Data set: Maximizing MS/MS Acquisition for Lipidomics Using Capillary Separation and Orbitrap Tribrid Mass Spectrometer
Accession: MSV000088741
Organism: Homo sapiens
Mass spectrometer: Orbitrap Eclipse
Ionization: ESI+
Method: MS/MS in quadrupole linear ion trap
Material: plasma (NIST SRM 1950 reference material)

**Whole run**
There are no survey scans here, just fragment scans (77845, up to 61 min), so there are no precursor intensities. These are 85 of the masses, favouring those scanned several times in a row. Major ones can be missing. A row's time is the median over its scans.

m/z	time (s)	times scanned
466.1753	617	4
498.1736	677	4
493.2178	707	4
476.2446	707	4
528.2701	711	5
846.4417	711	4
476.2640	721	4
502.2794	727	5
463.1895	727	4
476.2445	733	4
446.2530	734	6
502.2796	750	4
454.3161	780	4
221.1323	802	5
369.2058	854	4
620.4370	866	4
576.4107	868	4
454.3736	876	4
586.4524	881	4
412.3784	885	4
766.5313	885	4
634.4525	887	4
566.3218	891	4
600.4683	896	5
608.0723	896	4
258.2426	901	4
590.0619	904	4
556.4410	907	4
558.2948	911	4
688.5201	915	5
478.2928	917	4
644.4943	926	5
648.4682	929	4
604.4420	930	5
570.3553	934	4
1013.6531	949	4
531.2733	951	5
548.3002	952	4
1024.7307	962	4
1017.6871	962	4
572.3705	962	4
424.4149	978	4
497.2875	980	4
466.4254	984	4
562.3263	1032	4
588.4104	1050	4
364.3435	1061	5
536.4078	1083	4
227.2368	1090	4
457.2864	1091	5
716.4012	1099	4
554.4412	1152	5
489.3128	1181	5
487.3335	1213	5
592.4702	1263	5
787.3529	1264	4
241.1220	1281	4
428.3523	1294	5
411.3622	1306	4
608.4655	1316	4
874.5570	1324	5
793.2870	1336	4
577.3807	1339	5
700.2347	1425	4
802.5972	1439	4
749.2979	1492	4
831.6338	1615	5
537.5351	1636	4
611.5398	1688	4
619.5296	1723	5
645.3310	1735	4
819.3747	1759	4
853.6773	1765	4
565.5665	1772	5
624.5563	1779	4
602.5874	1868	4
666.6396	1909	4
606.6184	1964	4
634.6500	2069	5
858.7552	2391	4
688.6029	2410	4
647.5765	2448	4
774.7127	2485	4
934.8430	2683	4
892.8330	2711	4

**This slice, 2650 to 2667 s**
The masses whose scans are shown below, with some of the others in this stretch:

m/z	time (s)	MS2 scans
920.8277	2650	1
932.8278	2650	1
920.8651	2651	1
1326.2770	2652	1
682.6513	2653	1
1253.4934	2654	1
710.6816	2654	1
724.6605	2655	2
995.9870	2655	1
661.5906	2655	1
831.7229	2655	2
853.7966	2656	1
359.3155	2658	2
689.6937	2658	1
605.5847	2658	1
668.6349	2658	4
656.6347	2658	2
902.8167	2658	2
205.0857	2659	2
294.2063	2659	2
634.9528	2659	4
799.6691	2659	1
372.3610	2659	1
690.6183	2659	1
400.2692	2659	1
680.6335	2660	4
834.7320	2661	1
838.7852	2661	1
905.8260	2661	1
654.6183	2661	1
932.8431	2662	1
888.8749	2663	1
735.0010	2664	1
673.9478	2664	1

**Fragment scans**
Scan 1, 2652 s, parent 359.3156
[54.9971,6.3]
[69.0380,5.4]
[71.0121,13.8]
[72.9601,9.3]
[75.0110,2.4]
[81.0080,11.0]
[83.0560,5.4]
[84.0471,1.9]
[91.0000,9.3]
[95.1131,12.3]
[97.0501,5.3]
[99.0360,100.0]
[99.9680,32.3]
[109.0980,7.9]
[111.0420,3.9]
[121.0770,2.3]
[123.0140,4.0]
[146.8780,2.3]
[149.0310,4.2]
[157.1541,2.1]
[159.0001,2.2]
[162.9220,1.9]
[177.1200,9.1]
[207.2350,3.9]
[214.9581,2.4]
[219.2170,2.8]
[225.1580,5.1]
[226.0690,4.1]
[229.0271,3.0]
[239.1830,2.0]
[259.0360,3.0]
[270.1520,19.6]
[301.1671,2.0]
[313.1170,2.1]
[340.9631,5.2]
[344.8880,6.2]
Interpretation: No confident match or formula.

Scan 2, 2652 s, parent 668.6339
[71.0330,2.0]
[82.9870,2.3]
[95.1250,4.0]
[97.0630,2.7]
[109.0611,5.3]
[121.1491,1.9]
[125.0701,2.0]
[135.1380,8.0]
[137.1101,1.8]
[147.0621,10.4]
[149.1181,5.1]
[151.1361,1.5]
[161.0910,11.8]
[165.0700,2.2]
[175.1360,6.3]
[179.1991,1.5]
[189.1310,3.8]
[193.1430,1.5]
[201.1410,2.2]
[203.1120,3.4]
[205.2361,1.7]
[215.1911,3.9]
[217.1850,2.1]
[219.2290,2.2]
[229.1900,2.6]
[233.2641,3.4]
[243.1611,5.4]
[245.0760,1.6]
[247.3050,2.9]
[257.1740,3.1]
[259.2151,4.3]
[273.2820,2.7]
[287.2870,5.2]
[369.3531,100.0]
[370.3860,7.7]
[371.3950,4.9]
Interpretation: [M+NH4]+ of CE 18:1, C45H78O2 (rule-based lipid annotation). The chain is known only by its carbons and double bonds.

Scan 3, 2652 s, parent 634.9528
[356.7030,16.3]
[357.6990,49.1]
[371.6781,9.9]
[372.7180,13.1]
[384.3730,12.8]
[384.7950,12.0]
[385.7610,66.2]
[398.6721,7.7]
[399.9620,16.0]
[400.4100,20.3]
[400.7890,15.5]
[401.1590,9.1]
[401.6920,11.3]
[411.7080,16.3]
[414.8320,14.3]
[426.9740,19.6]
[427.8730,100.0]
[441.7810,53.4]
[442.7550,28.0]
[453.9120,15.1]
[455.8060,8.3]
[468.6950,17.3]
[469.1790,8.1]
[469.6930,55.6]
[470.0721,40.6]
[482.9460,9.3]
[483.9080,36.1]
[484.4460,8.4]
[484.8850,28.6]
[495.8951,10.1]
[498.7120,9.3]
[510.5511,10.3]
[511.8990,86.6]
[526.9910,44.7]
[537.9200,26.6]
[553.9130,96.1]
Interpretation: Likely inorganic or metal-containing ion. (p = 0.65)

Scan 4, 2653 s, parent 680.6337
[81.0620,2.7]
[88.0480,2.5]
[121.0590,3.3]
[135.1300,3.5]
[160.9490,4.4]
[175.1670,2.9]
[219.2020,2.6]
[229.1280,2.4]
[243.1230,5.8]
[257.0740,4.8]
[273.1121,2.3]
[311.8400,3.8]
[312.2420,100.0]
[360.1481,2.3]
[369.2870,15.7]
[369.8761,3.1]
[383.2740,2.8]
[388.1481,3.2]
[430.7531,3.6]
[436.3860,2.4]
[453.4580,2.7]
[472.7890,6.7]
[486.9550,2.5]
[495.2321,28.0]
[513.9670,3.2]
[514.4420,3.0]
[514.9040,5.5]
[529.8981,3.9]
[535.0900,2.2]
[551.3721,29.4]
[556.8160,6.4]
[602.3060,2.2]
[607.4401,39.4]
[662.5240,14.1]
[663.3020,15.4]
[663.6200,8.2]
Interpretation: Tentative composition C46H82NO2+. A better scan would help confirm this.

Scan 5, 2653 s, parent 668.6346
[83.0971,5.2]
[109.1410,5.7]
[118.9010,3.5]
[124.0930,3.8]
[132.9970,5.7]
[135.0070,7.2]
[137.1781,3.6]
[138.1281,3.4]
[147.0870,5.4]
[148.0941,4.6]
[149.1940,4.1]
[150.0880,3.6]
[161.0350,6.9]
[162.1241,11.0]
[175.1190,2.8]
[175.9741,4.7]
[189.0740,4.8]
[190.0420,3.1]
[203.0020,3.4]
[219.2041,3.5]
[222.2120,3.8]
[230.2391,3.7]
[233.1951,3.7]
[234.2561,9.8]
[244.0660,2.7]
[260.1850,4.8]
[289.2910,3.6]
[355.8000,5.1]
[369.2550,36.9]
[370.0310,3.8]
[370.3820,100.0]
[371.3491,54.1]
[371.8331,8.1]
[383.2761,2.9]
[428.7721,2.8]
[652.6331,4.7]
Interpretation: Tentative composition C45H82NO2+. A better scan would help confirm this. Some main peaks are unassigned, so the spectrum may be mixed.

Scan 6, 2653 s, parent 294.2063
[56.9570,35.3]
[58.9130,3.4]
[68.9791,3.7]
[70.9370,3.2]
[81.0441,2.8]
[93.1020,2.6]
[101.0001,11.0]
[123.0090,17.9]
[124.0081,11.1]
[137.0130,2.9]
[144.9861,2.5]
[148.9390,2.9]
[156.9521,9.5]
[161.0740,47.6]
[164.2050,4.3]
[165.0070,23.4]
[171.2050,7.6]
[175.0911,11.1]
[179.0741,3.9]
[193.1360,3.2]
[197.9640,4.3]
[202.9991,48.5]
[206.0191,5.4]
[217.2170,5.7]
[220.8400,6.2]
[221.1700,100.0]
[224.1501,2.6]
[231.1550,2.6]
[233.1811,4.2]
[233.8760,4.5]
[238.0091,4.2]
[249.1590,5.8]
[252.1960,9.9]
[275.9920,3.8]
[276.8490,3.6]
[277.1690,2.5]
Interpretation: Tentative composition C17H28NO3+. Some main peaks are unassigned, so the spectrum may be mixed.

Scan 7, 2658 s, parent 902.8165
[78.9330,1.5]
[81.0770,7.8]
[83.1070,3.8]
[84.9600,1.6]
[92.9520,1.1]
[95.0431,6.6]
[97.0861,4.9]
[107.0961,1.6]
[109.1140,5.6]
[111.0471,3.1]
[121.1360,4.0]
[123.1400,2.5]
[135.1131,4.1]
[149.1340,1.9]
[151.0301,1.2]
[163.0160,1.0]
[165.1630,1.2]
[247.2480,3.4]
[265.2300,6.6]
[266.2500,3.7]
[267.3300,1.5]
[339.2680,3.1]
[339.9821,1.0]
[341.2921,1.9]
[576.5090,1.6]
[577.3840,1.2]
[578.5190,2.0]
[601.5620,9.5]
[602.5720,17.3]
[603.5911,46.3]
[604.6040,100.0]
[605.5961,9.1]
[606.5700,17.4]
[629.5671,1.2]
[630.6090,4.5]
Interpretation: The ion is C57H108NO6+.

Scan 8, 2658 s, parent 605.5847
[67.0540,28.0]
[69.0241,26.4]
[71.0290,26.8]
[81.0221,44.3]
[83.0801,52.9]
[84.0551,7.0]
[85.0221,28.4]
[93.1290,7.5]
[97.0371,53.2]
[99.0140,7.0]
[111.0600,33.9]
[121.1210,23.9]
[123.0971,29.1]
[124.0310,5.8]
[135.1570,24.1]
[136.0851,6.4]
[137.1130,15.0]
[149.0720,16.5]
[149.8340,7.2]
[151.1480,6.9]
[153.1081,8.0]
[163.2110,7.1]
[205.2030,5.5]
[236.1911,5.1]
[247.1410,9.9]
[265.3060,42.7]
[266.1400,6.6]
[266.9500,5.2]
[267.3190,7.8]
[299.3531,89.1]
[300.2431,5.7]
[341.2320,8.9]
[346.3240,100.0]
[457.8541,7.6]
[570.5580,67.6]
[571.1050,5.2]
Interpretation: Unknown.

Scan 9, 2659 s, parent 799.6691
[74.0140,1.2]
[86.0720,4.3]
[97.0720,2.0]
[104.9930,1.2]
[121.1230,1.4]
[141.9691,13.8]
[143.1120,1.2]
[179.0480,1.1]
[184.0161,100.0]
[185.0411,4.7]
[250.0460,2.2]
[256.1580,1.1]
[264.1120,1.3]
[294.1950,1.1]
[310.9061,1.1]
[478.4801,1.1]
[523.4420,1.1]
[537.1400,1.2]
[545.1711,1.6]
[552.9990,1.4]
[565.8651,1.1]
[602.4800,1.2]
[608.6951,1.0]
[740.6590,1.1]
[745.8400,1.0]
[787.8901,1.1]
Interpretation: Likely formula C46H91N2O6P ([M+H]+, ion C46H92N2O6P+). A better scan would help confirm this. (p = 0.81).
Peaks:
184.0161 C7H7NO3P+
141.9691 C4HNO3P+

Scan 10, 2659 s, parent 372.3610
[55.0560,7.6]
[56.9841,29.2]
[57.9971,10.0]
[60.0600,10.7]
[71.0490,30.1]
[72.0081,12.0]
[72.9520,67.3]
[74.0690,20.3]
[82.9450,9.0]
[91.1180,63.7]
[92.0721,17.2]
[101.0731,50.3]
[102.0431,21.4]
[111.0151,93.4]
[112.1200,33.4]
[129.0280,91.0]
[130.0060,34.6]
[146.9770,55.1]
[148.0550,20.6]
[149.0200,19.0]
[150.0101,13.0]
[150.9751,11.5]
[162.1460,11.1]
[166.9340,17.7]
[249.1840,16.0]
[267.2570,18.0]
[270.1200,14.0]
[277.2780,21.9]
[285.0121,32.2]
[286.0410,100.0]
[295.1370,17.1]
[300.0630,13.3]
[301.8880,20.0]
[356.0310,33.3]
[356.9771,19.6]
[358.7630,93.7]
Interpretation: Unassigned.

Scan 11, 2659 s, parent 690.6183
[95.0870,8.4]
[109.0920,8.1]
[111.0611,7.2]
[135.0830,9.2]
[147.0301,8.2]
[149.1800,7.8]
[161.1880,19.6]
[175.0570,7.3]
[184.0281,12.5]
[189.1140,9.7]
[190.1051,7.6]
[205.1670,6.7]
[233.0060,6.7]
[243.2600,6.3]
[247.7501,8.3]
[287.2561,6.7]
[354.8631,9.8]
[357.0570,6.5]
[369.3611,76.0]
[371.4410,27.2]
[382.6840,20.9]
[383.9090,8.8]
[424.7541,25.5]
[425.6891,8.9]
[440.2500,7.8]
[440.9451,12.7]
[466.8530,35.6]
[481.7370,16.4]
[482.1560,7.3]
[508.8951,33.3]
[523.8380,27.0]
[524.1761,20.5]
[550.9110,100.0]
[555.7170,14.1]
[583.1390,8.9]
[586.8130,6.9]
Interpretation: Tentative composition C47H80NO2+. Some main peaks are unassigned, so the spectrum may be mixed.

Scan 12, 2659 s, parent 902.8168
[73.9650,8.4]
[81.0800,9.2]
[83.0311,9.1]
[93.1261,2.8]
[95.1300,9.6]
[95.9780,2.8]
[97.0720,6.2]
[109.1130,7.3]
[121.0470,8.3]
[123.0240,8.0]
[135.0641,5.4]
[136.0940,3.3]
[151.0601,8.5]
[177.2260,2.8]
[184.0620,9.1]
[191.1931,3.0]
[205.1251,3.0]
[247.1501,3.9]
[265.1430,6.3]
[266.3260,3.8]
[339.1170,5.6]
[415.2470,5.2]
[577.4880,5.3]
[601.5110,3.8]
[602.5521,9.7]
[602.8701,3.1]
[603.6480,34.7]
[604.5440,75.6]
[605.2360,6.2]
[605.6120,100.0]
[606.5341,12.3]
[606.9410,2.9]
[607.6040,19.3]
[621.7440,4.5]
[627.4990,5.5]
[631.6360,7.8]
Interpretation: The ion is C57H108NO6+. A better scan would help confirm this.

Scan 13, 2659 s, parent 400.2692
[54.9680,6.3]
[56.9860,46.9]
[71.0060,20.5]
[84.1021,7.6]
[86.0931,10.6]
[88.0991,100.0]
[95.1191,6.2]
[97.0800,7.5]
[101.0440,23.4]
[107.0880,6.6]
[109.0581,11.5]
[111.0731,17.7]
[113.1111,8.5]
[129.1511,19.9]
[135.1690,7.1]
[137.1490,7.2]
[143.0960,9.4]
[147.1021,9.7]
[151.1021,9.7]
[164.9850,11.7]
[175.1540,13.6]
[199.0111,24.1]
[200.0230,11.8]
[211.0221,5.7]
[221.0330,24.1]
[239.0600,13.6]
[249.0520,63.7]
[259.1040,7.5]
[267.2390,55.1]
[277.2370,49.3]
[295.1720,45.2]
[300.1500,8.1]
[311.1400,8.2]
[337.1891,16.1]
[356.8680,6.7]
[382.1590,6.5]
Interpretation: Tentative composition C21H38NO6+. A better scan would help confirm this. Some main peaks are unassigned, so the spectrum may be mixed.

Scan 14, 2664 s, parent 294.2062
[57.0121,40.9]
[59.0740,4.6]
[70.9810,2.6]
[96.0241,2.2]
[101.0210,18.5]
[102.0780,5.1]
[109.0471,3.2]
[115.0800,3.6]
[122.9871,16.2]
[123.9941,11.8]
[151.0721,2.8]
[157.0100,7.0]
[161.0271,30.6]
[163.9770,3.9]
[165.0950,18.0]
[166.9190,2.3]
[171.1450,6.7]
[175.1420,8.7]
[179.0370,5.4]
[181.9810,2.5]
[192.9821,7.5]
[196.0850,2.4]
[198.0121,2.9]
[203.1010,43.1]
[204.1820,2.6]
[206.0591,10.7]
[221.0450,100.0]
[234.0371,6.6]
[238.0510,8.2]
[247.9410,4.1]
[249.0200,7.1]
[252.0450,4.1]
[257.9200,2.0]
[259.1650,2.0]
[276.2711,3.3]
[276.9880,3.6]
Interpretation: Tentative composition C17H28NO3+. Some main peaks are unassigned, so the spectrum may be mixed.

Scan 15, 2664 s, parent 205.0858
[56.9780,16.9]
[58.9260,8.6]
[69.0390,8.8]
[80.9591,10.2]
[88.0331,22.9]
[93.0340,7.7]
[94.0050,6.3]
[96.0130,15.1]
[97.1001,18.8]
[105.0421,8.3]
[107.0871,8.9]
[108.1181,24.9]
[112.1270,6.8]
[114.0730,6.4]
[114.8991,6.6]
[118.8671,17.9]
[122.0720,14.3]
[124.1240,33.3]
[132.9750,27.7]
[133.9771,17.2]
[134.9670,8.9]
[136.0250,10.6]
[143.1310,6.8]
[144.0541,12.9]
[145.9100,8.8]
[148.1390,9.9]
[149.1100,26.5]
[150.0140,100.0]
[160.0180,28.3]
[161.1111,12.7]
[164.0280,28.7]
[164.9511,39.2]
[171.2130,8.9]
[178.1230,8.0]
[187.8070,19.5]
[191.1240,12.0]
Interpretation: Tentative composition C12H13O3+. Some main peaks are unassigned, so the spectrum may be mixed.

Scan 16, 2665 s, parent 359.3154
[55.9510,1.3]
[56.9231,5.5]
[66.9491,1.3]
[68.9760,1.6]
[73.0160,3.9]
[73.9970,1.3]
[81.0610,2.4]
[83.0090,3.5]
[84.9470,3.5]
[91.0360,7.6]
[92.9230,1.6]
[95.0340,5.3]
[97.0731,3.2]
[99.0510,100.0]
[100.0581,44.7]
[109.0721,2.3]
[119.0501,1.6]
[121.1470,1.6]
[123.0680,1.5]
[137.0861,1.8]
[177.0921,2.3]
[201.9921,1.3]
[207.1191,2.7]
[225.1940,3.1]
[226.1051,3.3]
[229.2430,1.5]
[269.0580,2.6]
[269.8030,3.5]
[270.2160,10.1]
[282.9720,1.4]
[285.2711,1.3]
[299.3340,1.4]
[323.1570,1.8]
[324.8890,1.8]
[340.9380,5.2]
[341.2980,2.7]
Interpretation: Tentative composition C21H43O4+. Some main peaks are unassigned, so the spectrum may be mixed.

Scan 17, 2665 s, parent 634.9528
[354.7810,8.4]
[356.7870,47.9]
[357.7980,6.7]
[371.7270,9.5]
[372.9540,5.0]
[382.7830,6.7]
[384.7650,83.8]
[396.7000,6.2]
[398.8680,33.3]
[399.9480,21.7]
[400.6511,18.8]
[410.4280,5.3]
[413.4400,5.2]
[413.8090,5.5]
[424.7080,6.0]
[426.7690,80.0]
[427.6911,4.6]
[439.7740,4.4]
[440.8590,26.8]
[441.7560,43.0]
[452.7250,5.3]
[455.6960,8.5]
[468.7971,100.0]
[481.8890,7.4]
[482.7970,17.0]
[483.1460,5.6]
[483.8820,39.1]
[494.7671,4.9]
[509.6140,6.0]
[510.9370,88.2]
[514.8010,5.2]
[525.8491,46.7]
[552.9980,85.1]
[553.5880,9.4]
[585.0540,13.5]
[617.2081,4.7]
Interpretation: Likely inorganic or metal-containing ion. (p = 0.65)

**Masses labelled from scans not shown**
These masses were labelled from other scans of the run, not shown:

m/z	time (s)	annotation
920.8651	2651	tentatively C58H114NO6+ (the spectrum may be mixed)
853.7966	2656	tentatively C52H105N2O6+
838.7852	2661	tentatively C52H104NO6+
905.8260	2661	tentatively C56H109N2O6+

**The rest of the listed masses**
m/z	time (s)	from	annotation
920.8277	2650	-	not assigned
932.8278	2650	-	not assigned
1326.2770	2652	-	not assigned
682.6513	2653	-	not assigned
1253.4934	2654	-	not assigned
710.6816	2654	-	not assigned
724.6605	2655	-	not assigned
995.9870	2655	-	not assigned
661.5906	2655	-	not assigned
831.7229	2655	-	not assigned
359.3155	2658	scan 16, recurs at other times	tentatively C21H43O4+ (the spectrum may be mixed) (perhaps background, or a peak's tail)
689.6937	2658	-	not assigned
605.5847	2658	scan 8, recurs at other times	not assigned (perhaps background, or a peak's tail)
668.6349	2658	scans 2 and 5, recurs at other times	CE 18:1, C45H78O2 [M+NH4]+ (perhaps background, or a peak's tail)
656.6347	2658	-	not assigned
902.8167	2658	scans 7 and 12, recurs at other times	probably C57H108NO6+ (perhaps background, or a peak's tail)
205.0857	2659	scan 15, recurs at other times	tentatively C12H13O3+ (the spectrum may be mixed) (perhaps background, or a peak's tail)
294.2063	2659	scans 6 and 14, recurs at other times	tentatively C17H28NO3+ (the spectrum may be mixed) (perhaps background, or a peak's tail)
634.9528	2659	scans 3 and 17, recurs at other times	probably an inorganic or metal-containing ion (perhaps background, or a peak's tail)
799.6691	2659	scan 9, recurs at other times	probably C46H91N2O6P [M+H]+ (perhaps background, or a peak's tail)
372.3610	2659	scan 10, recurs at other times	not assigned (perhaps background, or a peak's tail)
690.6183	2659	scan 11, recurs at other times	tentatively C47H80NO2+ (the spectrum may be mixed) (perhaps background, or a peak's tail)
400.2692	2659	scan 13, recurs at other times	tentatively C21H38NO6+ (the spectrum may be mixed) (perhaps background, or a peak's tail)
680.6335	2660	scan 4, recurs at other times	tentatively C46H82NO2+ (perhaps background, or a peak's tail)
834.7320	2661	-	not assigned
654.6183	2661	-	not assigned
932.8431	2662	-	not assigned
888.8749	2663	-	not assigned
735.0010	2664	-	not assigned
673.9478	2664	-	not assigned